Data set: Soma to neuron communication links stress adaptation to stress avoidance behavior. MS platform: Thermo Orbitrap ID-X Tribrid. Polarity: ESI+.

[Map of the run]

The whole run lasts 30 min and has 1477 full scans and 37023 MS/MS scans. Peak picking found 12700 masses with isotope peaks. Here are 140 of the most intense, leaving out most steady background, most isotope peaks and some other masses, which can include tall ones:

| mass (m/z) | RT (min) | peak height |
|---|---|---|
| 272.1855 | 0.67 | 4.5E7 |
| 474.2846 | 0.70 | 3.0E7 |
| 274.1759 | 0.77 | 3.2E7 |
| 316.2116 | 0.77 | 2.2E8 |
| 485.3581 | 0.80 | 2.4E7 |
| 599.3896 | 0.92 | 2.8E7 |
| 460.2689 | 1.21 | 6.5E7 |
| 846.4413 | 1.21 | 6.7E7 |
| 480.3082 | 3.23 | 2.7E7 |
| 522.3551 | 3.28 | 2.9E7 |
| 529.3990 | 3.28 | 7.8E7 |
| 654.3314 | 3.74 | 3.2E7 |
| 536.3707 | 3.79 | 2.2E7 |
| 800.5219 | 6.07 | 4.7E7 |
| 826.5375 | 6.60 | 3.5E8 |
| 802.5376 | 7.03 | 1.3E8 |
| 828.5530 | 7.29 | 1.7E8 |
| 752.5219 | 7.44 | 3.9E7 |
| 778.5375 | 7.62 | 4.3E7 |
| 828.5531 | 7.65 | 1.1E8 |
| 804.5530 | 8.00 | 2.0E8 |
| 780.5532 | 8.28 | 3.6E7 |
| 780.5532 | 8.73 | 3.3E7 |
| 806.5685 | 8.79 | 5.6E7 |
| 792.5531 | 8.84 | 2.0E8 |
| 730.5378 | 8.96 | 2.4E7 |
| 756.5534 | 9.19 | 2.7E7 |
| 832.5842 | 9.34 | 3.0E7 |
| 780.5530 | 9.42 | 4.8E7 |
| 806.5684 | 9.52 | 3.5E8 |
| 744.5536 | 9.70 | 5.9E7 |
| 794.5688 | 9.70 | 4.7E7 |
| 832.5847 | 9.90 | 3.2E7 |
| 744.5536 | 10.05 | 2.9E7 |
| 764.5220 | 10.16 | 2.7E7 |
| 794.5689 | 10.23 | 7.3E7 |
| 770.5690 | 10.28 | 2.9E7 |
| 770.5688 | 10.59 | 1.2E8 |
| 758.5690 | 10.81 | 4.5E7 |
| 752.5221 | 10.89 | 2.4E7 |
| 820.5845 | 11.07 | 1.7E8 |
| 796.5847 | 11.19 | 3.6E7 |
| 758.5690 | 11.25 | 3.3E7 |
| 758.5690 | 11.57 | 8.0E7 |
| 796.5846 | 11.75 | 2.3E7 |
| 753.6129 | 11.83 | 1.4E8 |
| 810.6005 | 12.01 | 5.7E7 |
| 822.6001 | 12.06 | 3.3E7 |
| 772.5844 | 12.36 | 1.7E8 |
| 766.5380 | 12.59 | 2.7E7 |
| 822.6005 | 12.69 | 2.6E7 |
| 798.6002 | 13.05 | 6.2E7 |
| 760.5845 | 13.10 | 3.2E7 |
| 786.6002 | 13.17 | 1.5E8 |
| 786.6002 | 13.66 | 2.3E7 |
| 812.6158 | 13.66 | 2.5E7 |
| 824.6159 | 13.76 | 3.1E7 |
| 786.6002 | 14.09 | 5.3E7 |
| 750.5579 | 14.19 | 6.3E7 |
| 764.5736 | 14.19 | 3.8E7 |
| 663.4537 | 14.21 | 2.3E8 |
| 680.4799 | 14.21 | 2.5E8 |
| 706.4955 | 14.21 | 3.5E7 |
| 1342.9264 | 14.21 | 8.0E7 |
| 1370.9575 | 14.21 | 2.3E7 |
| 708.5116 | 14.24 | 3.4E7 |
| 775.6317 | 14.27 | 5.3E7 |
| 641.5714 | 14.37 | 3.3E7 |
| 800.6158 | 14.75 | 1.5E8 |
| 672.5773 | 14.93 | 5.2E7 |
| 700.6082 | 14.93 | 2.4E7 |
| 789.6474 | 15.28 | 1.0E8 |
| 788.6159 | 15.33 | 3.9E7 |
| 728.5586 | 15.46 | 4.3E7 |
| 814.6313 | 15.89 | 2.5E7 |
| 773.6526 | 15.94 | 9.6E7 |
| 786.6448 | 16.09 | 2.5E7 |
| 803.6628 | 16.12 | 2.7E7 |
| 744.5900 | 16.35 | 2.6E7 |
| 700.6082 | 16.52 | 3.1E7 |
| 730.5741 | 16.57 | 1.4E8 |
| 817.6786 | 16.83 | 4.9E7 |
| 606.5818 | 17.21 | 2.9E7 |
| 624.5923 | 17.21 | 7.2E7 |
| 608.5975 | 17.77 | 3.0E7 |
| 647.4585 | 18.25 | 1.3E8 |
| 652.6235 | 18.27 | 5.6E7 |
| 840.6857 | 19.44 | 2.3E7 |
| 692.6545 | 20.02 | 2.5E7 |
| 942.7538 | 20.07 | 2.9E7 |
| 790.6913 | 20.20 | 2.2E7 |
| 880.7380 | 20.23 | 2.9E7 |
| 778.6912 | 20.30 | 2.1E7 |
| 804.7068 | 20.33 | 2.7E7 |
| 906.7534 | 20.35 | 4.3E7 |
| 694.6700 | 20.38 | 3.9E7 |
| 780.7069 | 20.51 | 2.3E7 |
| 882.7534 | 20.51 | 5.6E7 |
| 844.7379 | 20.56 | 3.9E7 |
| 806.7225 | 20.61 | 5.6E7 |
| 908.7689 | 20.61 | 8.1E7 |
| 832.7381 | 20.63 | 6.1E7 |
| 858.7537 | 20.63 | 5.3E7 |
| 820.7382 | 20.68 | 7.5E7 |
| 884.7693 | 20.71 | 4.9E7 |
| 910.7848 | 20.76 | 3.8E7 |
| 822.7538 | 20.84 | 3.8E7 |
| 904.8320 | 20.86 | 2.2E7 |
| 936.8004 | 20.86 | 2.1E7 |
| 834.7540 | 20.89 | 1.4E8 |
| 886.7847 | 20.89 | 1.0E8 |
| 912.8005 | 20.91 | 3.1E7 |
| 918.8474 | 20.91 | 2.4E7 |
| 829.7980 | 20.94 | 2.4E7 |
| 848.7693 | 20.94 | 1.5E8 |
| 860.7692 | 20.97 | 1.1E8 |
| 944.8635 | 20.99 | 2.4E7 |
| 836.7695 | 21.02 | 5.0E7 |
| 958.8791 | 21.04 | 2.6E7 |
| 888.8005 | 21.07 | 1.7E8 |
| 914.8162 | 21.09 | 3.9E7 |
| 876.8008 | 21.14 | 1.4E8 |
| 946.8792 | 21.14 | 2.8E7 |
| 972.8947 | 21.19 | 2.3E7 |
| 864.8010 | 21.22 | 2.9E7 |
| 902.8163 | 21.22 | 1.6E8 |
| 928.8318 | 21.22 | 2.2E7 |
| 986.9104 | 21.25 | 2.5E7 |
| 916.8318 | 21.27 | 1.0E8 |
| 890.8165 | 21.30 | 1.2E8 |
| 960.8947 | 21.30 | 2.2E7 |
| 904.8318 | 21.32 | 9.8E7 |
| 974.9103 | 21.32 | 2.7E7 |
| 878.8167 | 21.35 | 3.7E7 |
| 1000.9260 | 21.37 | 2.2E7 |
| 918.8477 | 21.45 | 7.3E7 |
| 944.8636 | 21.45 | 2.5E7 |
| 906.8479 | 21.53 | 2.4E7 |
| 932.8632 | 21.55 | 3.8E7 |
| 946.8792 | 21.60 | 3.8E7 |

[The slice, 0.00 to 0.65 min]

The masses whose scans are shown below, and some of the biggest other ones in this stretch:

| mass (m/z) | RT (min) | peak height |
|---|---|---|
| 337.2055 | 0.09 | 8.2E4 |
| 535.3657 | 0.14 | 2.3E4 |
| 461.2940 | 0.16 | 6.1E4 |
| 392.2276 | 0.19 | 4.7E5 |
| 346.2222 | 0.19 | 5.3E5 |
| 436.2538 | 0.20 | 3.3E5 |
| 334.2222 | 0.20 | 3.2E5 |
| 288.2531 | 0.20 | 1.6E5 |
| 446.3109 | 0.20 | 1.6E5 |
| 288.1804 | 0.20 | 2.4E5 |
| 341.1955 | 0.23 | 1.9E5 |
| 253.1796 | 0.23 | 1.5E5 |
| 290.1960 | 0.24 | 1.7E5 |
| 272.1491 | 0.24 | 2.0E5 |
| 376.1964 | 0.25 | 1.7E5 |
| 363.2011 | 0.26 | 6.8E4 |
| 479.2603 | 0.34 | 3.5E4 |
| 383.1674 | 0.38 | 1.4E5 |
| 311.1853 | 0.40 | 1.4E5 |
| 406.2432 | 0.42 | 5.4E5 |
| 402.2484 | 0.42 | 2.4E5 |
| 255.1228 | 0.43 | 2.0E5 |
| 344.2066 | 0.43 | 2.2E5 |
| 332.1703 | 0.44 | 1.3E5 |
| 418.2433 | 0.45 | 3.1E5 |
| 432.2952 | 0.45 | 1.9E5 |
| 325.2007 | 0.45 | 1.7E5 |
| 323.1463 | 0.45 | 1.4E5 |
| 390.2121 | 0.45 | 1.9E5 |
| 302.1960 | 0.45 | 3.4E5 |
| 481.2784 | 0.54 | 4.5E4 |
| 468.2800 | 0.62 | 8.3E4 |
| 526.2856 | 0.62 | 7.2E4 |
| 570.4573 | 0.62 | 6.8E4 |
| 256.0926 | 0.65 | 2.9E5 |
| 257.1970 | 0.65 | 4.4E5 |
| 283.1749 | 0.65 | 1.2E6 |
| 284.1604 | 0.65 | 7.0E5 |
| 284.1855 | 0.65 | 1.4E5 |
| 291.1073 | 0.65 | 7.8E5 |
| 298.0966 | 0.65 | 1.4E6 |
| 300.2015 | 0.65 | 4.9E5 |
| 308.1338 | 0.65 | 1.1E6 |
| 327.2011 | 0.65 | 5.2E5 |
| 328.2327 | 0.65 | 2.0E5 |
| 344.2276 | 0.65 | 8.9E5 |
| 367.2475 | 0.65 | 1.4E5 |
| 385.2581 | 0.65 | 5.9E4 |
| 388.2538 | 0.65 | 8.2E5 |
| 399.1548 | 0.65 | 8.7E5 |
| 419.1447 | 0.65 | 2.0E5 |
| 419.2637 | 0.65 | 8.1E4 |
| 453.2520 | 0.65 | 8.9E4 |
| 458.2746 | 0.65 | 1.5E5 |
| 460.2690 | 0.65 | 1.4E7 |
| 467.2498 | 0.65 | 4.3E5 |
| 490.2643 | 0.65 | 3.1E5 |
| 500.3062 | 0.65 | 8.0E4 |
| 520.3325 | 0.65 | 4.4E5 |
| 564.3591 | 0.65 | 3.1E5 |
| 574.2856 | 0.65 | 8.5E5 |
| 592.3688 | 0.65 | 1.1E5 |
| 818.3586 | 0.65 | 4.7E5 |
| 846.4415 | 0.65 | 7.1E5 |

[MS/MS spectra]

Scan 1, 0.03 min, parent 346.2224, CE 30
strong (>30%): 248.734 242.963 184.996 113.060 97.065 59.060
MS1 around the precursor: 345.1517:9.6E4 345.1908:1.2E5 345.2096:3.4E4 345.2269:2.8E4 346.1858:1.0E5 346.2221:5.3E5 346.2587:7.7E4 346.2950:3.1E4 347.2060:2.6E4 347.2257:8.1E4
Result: Tentative composition C17H32NO6+. A better scan would help confirm this.

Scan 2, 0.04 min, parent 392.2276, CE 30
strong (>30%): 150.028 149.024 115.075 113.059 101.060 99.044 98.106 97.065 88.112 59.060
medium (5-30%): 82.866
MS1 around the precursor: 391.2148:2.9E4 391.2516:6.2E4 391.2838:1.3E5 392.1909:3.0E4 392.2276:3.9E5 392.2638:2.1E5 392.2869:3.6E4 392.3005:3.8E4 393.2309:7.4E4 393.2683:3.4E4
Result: Tentative composition C18H34NO8+.

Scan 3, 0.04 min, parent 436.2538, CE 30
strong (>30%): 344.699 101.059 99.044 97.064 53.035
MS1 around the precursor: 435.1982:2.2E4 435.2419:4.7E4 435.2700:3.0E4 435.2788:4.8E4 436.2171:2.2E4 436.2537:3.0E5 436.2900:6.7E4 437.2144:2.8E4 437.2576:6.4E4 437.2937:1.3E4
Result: Likely formula C20H34O9 ([M+NH4]+, ion C20H38NO9+). A better scan would help confirm this.

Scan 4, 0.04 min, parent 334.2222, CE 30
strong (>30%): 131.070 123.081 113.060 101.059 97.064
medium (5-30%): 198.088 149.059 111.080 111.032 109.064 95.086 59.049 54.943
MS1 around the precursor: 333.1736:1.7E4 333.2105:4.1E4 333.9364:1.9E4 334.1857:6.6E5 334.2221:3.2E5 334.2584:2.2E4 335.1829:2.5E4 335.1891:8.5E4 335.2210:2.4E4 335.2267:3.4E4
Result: Likely formula C16H28O6 ([M+NH4]+, ion C16H32NO6+). The spectrum may be mixed.

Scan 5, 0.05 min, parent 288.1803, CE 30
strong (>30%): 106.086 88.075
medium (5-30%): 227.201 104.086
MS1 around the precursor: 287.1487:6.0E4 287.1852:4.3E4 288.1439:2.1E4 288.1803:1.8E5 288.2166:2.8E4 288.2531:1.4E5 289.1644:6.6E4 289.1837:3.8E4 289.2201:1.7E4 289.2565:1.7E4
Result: The ion is C14H26NO5+. A better scan would help confirm this. The spectrum may be mixed.

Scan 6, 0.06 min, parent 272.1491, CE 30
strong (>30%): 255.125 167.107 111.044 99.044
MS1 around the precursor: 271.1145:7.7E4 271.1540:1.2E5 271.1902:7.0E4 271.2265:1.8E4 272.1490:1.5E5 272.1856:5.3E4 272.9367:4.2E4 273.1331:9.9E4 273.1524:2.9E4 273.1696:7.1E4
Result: Likely formula C13H18O5 ([M+NH4]+, ion C13H22NO5+). A better scan would help confirm this.

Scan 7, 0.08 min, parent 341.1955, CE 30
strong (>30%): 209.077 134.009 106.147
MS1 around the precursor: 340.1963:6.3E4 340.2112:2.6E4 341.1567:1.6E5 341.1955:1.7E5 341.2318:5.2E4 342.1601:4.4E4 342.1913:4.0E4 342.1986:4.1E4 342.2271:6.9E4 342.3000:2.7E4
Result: Tentative composition C18H29O6+. A better scan would help confirm this. Some main peaks are unassigned, so the spectrum may be mixed. The spectrum may be mixed.

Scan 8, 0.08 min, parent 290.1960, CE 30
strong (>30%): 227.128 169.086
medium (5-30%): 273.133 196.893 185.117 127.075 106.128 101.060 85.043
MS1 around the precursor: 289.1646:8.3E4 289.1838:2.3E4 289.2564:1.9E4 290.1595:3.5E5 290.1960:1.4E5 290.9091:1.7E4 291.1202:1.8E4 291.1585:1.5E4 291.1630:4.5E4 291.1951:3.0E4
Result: Likely formula C14H24O5 ([M+NH4]+, ion C14H28NO5+). Some main peaks are unassigned, so the spectrum may be mixed. The spectrum may be mixed.

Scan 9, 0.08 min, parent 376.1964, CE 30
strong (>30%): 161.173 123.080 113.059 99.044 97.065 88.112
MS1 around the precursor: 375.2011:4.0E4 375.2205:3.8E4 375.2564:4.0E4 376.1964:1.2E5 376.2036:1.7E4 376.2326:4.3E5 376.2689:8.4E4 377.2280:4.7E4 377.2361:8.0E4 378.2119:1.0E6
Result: Tentative composition C17H30NO8+. The spectrum may be mixed.

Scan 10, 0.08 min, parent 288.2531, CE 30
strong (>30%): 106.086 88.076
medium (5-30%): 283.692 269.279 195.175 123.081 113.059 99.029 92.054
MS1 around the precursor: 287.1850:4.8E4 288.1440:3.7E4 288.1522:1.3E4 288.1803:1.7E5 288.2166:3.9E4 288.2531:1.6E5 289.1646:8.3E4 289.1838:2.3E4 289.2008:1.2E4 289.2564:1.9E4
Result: [M+H]+ of C16H33NO3; a weak lead is Lauryl diethanolamide, CCCCCCCCCCCC(=O)N(CCO)CCO or something close to it. The spectrum may be mixed.
Structure candidates for C16H33NO3 [M+H]+, most likely first: Lauryl diethanolamide, CCCCCCCCCCCC(=O)N(CCO)CCO, p=0.47 | other, p=0.53

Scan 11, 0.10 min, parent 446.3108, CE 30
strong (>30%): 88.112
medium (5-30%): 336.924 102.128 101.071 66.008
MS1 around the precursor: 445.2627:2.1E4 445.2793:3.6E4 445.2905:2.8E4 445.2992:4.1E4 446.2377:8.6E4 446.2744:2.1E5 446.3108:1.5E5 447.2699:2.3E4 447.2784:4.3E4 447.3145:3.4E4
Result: By mass alone: 102.128 C6H16N+, 101.071 C4H9N2O+, 88.112 C5H14N+. Formula: undetermined. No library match. The spectrum may be mixed.

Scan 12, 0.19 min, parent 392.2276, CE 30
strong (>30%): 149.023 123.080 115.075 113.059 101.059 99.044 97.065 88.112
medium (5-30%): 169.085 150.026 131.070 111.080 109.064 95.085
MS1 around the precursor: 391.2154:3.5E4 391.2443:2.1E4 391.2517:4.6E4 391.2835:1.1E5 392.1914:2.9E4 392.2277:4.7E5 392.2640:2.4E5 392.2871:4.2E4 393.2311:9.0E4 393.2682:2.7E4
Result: The ion is C18H34NO8+.

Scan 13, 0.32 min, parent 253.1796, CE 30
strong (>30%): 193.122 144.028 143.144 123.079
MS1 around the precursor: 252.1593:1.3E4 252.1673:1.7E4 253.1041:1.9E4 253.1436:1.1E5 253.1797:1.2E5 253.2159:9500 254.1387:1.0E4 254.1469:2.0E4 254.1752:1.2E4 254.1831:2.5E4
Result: The ion is C15H25O3+. A better scan would help confirm this. The spectrum may be mixed.
Structure candidates, most likely first: 2-Hydroxyisodavanone D, C=CC1(C)CCC(C(C)C(=O)C=CC(C)(C)O)O1 as [M+H]+, p=0.07 | C=CC1(C)CCC(C(C)C2(O)CC(C(C)C)OO2)O1 as [M+H-H2O]+, p=0.04 | 3-[(3-propoxyphenoxy)methyl]pentan-3-ol, CCCOc1cccc(OCC(O)(CC)CC)c1 as [M+H]+, p=0.03 | other, p=0.86

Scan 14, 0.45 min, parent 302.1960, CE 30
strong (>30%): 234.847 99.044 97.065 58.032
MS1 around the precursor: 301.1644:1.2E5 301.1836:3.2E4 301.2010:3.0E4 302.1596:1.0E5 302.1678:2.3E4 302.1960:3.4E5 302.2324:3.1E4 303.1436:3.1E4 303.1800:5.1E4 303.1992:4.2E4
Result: The ion is C15H28NO5+.

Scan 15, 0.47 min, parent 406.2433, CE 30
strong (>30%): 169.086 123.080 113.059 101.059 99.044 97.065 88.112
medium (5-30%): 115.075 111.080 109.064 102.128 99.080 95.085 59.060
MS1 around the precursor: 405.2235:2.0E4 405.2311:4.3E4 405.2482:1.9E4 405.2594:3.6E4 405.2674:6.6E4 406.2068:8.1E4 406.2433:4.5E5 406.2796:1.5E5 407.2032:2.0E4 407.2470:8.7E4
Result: Tentative composition C19H36NO8+.

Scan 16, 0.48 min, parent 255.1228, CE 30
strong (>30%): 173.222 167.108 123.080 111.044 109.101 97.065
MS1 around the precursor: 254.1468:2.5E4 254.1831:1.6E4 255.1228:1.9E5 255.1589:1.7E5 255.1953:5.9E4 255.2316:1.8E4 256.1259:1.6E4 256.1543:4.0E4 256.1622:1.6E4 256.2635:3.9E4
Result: The ion is C13H19O5+. Another ion of the same compound would help confirm this.

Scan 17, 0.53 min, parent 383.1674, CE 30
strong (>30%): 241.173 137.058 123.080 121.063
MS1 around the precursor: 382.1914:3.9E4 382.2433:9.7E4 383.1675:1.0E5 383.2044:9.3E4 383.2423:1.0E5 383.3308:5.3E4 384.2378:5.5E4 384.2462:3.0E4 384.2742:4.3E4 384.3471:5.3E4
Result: The ion is C17H28NaO8+. Another ion of the same compound would help confirm this.

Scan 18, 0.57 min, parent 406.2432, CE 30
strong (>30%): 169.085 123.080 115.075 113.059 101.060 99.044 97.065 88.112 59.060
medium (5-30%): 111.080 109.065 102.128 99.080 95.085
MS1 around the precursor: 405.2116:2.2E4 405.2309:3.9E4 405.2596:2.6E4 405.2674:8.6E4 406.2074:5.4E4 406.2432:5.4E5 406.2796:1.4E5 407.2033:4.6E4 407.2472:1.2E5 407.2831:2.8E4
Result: Tentative composition C19H36NO8+.

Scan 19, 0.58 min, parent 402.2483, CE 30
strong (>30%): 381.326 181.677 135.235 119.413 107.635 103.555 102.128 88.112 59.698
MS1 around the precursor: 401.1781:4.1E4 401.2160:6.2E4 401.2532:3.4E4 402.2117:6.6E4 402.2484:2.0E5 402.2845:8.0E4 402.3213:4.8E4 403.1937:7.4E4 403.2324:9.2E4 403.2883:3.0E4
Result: Tentative composition C20H36NO7+. Another ion of the same compound would help confirm this. Some main peaks are unassigned, so the spectrum may be mixed. The spectrum may be mixed.

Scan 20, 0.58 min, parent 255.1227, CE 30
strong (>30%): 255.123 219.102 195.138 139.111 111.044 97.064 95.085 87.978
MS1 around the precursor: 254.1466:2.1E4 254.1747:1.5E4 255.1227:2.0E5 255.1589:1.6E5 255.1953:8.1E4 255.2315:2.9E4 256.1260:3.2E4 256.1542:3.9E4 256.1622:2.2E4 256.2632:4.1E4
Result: The ion is C13H19O5+. Another ion of the same compound would help confirm this.

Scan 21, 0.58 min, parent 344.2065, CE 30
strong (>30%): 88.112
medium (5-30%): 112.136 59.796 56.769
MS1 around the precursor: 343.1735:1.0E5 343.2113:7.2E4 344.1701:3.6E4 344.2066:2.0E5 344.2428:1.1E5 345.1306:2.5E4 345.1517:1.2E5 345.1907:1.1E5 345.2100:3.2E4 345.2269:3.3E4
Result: Tentative composition C17H30NO6+. A better scan would help confirm this. The spectrum may be mixed.

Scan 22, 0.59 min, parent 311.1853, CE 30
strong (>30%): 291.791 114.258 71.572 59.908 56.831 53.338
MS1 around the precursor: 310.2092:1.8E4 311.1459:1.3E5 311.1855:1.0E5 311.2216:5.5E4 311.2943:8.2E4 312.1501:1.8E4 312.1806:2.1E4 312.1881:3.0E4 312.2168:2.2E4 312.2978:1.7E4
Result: Tentative composition C17H27O5+. A better scan would help confirm this. Some main peaks are unassigned, so the spectrum may be mixed. The spectrum may be mixed.

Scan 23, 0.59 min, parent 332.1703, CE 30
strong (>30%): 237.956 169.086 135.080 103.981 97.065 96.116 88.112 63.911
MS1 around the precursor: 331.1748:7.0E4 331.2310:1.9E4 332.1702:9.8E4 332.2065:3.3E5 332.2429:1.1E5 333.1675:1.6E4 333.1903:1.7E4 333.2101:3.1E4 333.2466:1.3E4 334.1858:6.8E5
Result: Tentative composition C15H26NO7+. A better scan would help confirm this. The spectrum may be mixed.

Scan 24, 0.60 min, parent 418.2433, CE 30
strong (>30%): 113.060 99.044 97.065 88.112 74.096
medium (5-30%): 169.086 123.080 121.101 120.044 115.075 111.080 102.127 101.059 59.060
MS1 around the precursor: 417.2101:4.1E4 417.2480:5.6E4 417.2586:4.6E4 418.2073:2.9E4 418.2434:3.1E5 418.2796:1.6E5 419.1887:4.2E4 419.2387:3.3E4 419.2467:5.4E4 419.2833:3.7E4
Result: Tentative composition C20H36NO8+. A better scan would help confirm this.

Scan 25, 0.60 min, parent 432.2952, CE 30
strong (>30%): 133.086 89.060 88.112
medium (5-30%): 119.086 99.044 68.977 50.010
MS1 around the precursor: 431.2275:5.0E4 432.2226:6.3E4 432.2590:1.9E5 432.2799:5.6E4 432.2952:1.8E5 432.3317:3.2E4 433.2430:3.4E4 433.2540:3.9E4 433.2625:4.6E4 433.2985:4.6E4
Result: Tentative composition C22H42NO7+. The spectrum may be mixed.

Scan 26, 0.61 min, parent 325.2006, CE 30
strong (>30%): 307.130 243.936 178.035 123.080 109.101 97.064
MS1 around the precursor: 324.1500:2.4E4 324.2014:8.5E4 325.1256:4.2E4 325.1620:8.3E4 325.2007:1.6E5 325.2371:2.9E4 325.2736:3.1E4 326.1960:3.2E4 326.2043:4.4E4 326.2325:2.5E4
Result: The ion is C18H29O5+. A better scan would help confirm this. The spectrum may be mixed.

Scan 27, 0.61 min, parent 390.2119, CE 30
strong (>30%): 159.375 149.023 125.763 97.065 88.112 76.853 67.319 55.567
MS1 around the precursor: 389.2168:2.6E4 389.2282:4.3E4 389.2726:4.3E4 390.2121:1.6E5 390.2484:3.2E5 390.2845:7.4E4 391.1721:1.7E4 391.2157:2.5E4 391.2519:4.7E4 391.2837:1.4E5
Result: The ion is C18H32NO8+. A better scan would help confirm this. The spectrum may be mixed.

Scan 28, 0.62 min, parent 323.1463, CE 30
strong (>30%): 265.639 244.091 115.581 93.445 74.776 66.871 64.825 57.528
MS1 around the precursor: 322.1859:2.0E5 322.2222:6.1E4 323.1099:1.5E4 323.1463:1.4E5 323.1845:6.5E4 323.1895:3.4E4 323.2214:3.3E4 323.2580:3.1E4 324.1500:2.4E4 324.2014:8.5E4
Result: Tentative composition C15H24NaO6+. Another ion of the same compound would help confirm this. Some main peaks are unassigned, so the spectrum may be mixed. The spectrum may be mixed.

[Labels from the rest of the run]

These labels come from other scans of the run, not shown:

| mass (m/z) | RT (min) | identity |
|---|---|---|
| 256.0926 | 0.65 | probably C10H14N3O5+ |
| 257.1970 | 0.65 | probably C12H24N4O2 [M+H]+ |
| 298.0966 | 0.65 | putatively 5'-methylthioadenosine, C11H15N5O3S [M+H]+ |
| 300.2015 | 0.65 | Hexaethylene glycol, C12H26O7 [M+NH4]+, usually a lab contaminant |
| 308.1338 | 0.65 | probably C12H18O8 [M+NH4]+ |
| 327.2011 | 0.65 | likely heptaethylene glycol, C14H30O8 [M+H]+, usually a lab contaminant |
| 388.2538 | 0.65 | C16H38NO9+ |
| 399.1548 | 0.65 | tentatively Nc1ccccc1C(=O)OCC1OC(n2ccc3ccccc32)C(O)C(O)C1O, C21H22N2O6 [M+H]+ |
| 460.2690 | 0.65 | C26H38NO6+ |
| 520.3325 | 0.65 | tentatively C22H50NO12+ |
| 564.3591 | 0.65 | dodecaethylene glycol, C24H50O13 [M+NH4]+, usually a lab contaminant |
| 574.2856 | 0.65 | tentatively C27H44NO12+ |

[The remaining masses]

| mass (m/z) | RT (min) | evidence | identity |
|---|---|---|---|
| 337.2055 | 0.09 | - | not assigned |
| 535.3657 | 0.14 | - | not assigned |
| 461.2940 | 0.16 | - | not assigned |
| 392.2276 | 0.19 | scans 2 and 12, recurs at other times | tentatively C18H34NO8+ (perhaps background, or a peak's tail) |
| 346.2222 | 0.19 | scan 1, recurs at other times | tentatively C17H32NO6+ (perhaps background, or a peak's tail) |
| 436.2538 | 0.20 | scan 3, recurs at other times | probably C20H34O9 [M+NH4]+ (perhaps background, or a peak's tail) |
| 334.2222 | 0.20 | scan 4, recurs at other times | probably C16H28O6 [M+NH4]+ (the spectrum may be mixed) (perhaps background, or a peak's tail) |
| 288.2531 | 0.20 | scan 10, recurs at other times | tentatively Lauryl diethanolamide or an isomer, C16H33NO3 [M+H]+ (the spectrum may be mixed), usually a lab contaminant (perhaps background, or a peak's tail) |
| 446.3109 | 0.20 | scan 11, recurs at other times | not assigned (perhaps background, or a peak's tail) |
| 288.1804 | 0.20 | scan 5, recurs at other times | probably C14H26NO5+ (the spectrum may be mixed) (perhaps background, or a peak's tail) |
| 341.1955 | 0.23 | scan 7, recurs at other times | tentatively C18H29O6+ (the spectrum may be mixed) (perhaps background, or a peak's tail) |
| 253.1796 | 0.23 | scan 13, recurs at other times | probably C15H25O3+ (the spectrum may be mixed) (perhaps background, or a peak's tail) |
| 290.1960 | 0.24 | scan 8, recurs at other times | probably C14H24O5 [M+NH4]+ (the spectrum may be mixed) (perhaps background, or a peak's tail) |
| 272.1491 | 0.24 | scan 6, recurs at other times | probably C13H18O5 [M+NH4]+ (perhaps background, or a peak's tail) |
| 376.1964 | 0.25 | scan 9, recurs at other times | tentatively C17H30NO8+ (the spectrum may be mixed) (perhaps background, or a peak's tail) |
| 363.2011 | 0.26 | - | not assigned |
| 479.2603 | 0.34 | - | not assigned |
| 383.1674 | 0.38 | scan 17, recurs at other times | probably C17H28NaO8+ (perhaps background, or a peak's tail) |
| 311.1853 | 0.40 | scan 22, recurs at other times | tentatively C17H27O5+ (the spectrum may be mixed) (perhaps background, or a peak's tail) |
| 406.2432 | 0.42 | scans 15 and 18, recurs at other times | tentatively C19H36NO8+ (perhaps background, or a peak's tail) |
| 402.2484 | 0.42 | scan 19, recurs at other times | tentatively C20H36NO7+ (the spectrum may be mixed) (perhaps background, or a peak's tail) |
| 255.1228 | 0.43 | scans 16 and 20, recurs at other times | probably C13H19O5+ (perhaps background, or a peak's tail) |
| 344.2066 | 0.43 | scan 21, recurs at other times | tentatively C17H30NO6+ (the spectrum may be mixed) (perhaps background, or a peak's tail) |
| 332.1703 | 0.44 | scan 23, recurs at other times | tentatively C15H26NO7+ (the spectrum may be mixed) (perhaps background, or a peak's tail) |
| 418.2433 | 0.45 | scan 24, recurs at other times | tentatively C20H36NO8+ (perhaps background, or a peak's tail) |
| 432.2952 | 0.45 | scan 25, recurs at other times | tentatively C22H42NO7+ (the spectrum may be mixed) (perhaps background, or a peak's tail) |
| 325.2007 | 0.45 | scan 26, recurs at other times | probably C18H29O5+ (the spectrum may be mixed) (perhaps background, or a peak's tail) |
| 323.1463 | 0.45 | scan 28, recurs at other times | tentatively C15H24NaO6+ (the spectrum may be mixed) (perhaps background, or a peak's tail) |
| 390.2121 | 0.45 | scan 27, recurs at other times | probably C18H32NO8+ (the spectrum may be mixed) (perhaps background, or a peak's tail) |
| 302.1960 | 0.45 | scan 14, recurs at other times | C15H28NO5+ (perhaps background, or a peak's tail) |
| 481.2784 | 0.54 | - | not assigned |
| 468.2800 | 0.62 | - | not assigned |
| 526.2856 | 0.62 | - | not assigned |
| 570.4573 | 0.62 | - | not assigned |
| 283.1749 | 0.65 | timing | probably [M+H]+ of the molecule that gives 300.2015 (Hexaethylene glycol), usually a lab contaminant |
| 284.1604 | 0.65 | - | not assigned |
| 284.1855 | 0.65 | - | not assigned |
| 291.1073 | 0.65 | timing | probably [M+H]+ of the molecule that gives 308.1338 (C12H18O8) |
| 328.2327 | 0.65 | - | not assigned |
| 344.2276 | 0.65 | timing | probably [M+NH4]+ of the molecule that gives 327.2011 (likely heptaethylene glycol), usually a lab contaminant |
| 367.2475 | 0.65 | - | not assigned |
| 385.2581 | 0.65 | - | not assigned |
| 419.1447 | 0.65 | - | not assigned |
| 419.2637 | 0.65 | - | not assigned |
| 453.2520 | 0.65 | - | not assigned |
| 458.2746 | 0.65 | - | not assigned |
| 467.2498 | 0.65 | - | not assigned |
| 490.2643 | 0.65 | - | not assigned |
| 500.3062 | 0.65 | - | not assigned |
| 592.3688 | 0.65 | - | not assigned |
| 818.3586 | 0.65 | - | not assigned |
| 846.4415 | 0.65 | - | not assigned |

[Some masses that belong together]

- At 0.65 min, 2 masses probably come from one molecule, likely heptaethylene glycol (C14H30O8), usually a lab contaminant: 327.2011 [M+H]+ and 344.2276 [M+NH4]+.
- At 0.65 min, 2 masses probably come from one molecule, Hexaethylene glycol (C12H26O7), usually a lab contaminant: 300.2015 [M+NH4]+ and 283.1749 [M+H]+.
- At 0.65 min, 2 masses probably come from one molecule, C12H18O8: 308.1338 [M+NH4]+ and 291.1073 [M+H]+.